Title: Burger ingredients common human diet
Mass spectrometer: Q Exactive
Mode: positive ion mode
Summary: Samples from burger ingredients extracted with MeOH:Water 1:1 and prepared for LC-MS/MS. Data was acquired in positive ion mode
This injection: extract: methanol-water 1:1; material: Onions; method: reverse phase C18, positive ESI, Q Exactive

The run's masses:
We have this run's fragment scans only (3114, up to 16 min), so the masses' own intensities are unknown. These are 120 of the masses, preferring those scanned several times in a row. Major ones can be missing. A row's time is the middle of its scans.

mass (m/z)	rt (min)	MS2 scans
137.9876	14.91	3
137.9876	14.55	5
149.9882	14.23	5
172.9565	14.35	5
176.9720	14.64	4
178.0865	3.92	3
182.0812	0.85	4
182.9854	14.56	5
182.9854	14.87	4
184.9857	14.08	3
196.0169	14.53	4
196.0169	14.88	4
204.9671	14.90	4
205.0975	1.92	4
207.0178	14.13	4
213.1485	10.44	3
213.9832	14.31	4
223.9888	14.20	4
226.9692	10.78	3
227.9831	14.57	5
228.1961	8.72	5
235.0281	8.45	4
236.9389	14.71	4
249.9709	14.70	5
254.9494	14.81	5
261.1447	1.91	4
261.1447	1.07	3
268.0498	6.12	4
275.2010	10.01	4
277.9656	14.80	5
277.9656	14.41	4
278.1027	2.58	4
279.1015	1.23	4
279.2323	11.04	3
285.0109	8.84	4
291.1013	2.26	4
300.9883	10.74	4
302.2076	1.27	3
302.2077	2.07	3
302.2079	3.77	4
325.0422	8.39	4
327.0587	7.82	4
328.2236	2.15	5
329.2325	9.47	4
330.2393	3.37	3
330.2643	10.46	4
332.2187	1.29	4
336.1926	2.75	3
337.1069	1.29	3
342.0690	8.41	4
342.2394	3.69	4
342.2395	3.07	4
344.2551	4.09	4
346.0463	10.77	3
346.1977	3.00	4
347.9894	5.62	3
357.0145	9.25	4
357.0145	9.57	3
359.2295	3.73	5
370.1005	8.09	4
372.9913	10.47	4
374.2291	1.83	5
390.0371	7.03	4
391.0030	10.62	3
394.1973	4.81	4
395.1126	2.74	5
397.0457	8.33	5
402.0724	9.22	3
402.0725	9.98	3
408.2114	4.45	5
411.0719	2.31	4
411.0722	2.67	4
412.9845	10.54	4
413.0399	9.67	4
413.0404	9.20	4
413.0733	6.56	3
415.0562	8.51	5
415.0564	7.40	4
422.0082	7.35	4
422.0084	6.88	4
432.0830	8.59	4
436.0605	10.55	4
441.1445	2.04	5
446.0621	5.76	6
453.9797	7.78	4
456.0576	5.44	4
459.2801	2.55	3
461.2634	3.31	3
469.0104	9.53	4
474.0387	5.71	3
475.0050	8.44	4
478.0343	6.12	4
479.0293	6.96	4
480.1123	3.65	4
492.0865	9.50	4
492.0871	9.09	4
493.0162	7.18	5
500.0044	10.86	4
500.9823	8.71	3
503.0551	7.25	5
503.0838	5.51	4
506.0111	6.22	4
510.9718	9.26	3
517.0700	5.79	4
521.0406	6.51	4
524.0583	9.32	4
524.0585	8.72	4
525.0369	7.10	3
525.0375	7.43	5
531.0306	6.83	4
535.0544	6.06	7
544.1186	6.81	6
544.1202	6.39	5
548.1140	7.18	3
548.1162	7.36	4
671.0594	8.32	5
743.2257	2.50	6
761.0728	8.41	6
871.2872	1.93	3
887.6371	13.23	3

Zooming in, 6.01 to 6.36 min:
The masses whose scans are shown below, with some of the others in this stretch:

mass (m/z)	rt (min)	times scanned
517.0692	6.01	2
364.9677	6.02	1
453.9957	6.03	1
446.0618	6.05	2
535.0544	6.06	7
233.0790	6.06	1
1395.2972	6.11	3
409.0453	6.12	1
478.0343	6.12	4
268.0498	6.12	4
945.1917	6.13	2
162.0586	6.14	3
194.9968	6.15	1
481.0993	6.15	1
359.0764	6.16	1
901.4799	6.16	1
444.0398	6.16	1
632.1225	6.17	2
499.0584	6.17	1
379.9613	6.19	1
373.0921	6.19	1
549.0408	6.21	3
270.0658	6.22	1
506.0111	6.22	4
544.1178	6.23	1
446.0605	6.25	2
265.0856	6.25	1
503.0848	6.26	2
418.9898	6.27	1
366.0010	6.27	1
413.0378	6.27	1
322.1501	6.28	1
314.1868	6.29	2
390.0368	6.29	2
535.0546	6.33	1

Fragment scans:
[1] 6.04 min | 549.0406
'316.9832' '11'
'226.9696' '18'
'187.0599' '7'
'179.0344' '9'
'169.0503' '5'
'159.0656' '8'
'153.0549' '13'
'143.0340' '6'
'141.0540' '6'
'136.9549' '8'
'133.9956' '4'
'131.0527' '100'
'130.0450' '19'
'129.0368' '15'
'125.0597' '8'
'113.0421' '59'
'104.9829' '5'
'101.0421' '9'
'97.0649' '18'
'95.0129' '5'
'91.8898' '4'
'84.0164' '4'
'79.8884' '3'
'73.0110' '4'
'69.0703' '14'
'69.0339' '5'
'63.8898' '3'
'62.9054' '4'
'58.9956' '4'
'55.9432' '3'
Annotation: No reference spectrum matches. No confident formula. Low-mass fragments fit 159.0656 C7H11O4+, 153.0549 C8H9O3+, 143.0340 C6H7O4+, 125.0597 C7H9O2+, 97.0649 C6H9O+, 69.0703 C5H9+.

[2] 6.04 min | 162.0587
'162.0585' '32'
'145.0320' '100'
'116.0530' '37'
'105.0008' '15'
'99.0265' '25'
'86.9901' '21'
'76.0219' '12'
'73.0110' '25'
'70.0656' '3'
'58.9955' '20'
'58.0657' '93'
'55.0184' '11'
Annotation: Ion formula C6H12NO2S+; adduct and structure open.
Annotated peaks:
55.0184: C3H3O+
58.0657: C3H8N+
58.9955: C2H3S+
73.0110: C3H5S+
76.0219: C2H6NS+
86.9901: C3H3OS+
99.0265: C5H7S+
105.0008: C3H5O2S+
116.0530: C5H10NS+
145.0320: C6H9O2S+
162.0585: C6H12NO2S+ precursor

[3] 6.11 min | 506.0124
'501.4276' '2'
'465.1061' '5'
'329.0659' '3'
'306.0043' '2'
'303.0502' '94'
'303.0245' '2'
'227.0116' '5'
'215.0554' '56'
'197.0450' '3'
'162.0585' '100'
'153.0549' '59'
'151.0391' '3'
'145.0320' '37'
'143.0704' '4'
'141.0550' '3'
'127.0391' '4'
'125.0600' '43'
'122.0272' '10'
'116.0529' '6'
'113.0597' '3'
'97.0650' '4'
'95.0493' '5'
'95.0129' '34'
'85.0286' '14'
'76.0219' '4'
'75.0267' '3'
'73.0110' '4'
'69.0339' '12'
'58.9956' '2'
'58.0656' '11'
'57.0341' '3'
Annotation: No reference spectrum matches. No confident formula. Low-mass fragments fit 153.0549 C8H9O3+, 125.0600 C7H9O2+, 95.0493 C6H7O+, 95.0129 C5H3O2+, 85.0286 C4H5O2+, 69.0339 C4H5O+, 58.0656 C3H8N+.

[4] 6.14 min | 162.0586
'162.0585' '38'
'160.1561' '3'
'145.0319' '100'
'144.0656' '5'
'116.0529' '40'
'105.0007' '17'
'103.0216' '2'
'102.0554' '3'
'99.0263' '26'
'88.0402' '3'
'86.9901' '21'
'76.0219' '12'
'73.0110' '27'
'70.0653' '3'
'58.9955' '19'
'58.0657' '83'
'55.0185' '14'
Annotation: Ion formula C6H12NO2S+; adduct and structure open. Class: Carboxylic acids and derivatives.
Annotated peaks:
55.0185: C3H3O+
58.0657: C3H8N+
58.9955: C2H3S+
73.0110: C3H5S+
76.0219: C2H6NS+
86.9901: C3H3OS+
99.0263: C5H7S+
105.0007: C3H5O2S+
116.0529: C5H10NS+
145.0319: C6H9O2S+
162.0585: C6H12NO2S+ precursor

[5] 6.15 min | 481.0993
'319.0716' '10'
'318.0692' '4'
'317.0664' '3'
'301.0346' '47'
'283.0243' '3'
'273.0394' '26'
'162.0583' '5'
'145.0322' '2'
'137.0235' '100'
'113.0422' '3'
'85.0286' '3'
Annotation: Likely formula C21H20O13 ([M+H]+, ion C21H21O13+).
Annotated peaks:
137.0235: C7H5O3+
273.0394: C14H9O6+
301.0346: C15H9O7+

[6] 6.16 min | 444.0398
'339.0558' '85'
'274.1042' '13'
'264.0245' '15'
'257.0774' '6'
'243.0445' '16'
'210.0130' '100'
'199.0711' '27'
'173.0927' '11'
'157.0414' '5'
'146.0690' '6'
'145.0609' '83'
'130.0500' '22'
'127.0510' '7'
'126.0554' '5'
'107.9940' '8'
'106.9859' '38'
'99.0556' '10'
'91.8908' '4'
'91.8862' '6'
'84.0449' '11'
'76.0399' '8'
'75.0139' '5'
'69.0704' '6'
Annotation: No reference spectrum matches. No confident formula. Low-mass fragments fit 173.0927 C7H13N2O3+, 145.0609 C5H9N2O3+, 130.0500 C5H8NO3+, 126.0554 C6H8NO2+, 99.0556 C4H7N2O+, 84.0449 C4H6NO+, 76.0399 C2H6NO2+, 69.0704 C5H9+.

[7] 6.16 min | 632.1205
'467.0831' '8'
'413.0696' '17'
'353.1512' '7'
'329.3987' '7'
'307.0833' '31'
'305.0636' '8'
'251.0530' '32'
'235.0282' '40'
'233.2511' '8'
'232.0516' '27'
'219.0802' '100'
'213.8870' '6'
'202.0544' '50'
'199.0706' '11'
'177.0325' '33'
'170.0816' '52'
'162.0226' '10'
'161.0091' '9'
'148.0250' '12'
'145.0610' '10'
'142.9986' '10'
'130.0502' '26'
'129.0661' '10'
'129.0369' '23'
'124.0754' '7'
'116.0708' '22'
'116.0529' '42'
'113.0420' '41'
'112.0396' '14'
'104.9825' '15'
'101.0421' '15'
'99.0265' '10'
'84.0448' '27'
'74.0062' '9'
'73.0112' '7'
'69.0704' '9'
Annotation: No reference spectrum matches. No confident formula. Low-mass fragments fit 170.0816 C8H12NO3+, 145.0610 C5H9N2O3+, 130.0502 C5H8NO3+, 129.0661 C5H9N2O2+, 124.0754 C7H10NO+, 116.0708 C5H10NO2+, 112.0396 C5H6NO2+, 84.0448 C4H6NO+, 69.0704 C5H9+. Often a marker: 84.0448 (glutamate or glutamine fragment); isomers are possible.

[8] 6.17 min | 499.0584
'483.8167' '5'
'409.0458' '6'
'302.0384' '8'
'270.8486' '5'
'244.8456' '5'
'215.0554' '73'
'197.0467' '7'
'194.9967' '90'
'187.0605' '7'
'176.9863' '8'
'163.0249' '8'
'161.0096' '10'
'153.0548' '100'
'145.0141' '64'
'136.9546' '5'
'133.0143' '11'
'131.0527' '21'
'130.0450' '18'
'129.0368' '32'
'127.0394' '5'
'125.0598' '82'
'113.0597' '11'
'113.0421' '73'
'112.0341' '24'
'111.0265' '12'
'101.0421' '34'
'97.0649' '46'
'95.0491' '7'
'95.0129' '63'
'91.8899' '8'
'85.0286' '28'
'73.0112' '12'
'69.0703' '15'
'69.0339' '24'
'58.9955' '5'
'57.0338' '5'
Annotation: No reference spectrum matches. No confident formula. Low-mass fragments fit 153.0548 C8H9O3+, 127.0394 C6H7O3+, 125.0598 C7H9O2+, 113.0597 C6H9O2+, 97.0649 C6H9O+, 95.0491 C6H7O+, 95.0129 C5H3O2+, 85.0286 C4H5O2+, 69.0703 C5H9+, 69.0339 C4H5O+, 57.0338 C3H5O+.

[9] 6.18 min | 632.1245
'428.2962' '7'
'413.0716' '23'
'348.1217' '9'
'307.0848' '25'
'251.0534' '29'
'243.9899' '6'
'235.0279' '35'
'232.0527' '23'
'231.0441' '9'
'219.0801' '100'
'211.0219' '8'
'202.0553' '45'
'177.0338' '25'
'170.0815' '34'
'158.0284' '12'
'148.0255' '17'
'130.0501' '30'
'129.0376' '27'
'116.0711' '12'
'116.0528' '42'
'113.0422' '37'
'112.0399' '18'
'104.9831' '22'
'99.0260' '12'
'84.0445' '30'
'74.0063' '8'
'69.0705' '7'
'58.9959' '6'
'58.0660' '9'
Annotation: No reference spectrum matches. No confident formula. Low-mass fragments fit 170.0815 C8H12NO3+, 130.0501 C5H8NO3+, 116.0711 C5H10NO2+, 112.0399 C5H6NO2+, 84.0445 C4H6NO+, 69.0705 C5H9+. Often a marker: 84.0445 (glutamate or glutamine fragment); isomers are possible.

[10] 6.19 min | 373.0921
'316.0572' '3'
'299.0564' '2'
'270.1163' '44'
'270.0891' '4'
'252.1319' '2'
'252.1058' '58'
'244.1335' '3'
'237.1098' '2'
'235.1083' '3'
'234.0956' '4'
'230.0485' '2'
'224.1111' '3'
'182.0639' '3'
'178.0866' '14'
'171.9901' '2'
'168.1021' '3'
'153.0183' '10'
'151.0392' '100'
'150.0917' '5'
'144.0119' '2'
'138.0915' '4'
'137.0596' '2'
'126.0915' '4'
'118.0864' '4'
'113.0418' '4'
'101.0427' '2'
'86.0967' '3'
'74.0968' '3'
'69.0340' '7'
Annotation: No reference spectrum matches. Formula candidates: C17H17ClF3N2O2+, score 0.14. Low-mass fragments fit 69.0340 C4H5O+.

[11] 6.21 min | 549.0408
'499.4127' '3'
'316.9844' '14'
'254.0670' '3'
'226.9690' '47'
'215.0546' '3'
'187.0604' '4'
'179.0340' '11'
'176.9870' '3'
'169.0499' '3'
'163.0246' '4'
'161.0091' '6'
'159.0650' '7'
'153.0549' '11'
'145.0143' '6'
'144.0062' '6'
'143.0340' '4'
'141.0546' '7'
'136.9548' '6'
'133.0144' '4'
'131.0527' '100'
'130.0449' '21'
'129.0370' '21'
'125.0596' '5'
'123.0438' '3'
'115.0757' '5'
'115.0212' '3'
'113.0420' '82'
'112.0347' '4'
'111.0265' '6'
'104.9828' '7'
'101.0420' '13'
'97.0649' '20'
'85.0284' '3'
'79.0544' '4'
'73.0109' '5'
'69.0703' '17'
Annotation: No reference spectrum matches. No confident formula. Low-mass fragments fit 153.0549 C8H9O3+, 141.0546 C7H9O3+, 97.0649 C6H9O+, 69.0703 C5H9+.

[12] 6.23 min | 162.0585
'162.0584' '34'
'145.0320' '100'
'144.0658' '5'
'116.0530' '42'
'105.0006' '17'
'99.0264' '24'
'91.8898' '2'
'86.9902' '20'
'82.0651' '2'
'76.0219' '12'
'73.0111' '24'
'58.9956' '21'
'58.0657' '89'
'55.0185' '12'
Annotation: Ion formula C6H12NO2S+; adduct and structure open.
Annotated peaks:
55.0185: C3H3O+
58.0657: C3H8N+
58.9956: C2H3S+
73.0111: C3H5S+
76.0219: C2H6NS+
86.9902: C3H3OS+
99.0264: C5H7S+
105.0006: C3H5O2S+
116.0530: C5H10NS+
145.0320: C6H9O2S+
162.0584: C6H12NO2S+ precursor

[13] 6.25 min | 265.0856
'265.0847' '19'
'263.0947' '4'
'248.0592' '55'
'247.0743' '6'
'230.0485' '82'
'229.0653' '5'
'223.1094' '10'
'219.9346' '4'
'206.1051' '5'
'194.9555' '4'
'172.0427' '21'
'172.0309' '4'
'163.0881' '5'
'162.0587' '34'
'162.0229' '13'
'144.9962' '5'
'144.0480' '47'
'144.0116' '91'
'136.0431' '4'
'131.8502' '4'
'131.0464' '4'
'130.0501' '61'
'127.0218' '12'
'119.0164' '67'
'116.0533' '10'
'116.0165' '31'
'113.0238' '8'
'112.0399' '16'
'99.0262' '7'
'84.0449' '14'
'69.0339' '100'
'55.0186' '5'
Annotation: [M+H]+ of C9H16N2O5S; a weak lead is CC(CSCC(N)C(=O)NCC(=O)O)C(=O)O or something close to it. Class: Carboxylic acids and derivatives.
Possible structures for C9H16N2O5S [M+H]+ (probability):
CC(CSCC(N)C(=O)NCC(=O)O)C(=O)O, p=0.45
not listed, p=0.55
Annotated peaks:
55.0186: C3H3O+
69.0339: C4H5O+
84.0449: C4H6NO+
99.0262: C5H7S+
112.0399: C5H6NO2+
113.0238: C5H5O3+
116.0165: C4H6NOS+
116.0533: C5H10NS+
119.0164: C4H7O2S+
127.0218: C6H7OS+
130.0501: C5H8NO3+
136.0431: C4H10NO2S+
144.0116: C5H6NO2S+
144.0480: C6H10NOS+
144.9962: C5H5O3S+
162.0229: C5H8NO3S+
162.0587: C6H12NO2S+
172.0427: C7H10NO2S+
229.0653: C9H13N2O3S+
230.0485: C9H12NO4S+
247.0743: C9H15N2O4S+
248.0592: C9H14NO5S+
265.0847: C9H17N2O5S+ precursor

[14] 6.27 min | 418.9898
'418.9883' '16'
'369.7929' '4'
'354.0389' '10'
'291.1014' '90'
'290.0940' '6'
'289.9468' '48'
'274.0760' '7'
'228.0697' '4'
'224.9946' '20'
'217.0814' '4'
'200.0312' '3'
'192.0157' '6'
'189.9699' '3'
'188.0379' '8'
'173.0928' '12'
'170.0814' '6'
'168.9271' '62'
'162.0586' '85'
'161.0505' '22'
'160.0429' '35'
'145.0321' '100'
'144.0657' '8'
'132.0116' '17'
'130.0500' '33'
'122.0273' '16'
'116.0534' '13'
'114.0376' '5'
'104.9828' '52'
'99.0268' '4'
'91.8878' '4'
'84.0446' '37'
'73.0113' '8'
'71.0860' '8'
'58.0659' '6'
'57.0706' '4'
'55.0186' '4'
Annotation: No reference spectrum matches. No confident formula. Precursor loses C5H7NO3 to 289.9468. Low-mass fragments fit 173.0928 C7H13N2O3+, 170.0814 C8H12NO3+, 144.0657 C6H10NO3+, 130.0500 C5H8NO3+, 84.0446 C4H6NO+, 71.0860 C5H11+. Often a marker: 84.0446 (glutamate or glutamine fragment); isomers are possible.

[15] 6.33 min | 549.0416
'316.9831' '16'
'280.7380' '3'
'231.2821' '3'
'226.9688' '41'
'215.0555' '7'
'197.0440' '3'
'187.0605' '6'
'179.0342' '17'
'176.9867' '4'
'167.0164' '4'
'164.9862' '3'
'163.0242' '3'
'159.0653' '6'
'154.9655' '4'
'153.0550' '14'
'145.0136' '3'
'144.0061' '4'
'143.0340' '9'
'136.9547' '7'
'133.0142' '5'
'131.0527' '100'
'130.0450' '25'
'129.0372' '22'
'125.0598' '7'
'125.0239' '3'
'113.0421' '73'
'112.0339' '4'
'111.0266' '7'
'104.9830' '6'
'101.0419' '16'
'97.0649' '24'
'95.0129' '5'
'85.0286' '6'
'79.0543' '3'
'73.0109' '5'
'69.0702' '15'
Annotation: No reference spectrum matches. No confident formula. Low-mass fragments fit 159.0653 C7H11O4+, 153.0550 C8H9O3+, 143.0340 C6H7O4+, 125.0598 C7H9O2+, 97.0649 C6H9O+, 85.0286 C4H5O2+, 69.0702 C5H9+.

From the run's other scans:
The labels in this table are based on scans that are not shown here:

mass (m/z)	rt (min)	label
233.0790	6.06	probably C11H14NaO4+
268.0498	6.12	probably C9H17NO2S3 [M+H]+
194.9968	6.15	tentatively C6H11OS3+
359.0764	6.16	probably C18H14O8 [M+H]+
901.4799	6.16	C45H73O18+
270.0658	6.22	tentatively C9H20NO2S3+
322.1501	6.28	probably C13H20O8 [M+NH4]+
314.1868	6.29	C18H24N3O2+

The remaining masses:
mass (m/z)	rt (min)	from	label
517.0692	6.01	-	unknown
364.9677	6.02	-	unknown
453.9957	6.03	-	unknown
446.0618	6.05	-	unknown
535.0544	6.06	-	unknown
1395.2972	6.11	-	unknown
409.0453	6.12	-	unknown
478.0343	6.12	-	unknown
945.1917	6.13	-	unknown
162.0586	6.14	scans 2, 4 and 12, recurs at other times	C6H12NO2S+ (perhaps background, or a peak's tail)
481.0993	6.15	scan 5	probably C21H20O13 [M+H]+
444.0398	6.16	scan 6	unknown
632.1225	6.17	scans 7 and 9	unknown
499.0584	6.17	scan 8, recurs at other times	unknown (perhaps background, or a peak's tail)
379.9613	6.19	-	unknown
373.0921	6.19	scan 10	unknown
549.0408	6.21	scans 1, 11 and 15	unknown
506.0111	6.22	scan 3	unknown
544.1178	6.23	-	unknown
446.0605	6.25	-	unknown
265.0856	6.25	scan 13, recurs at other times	tentatively CC(CSCC(N)C(=O)NCC(=O)O)C(=O)O or an isomer, C9H16N2O5S [M+H]+ (perhaps background, or a peak's tail)
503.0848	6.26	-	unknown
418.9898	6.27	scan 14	unknown
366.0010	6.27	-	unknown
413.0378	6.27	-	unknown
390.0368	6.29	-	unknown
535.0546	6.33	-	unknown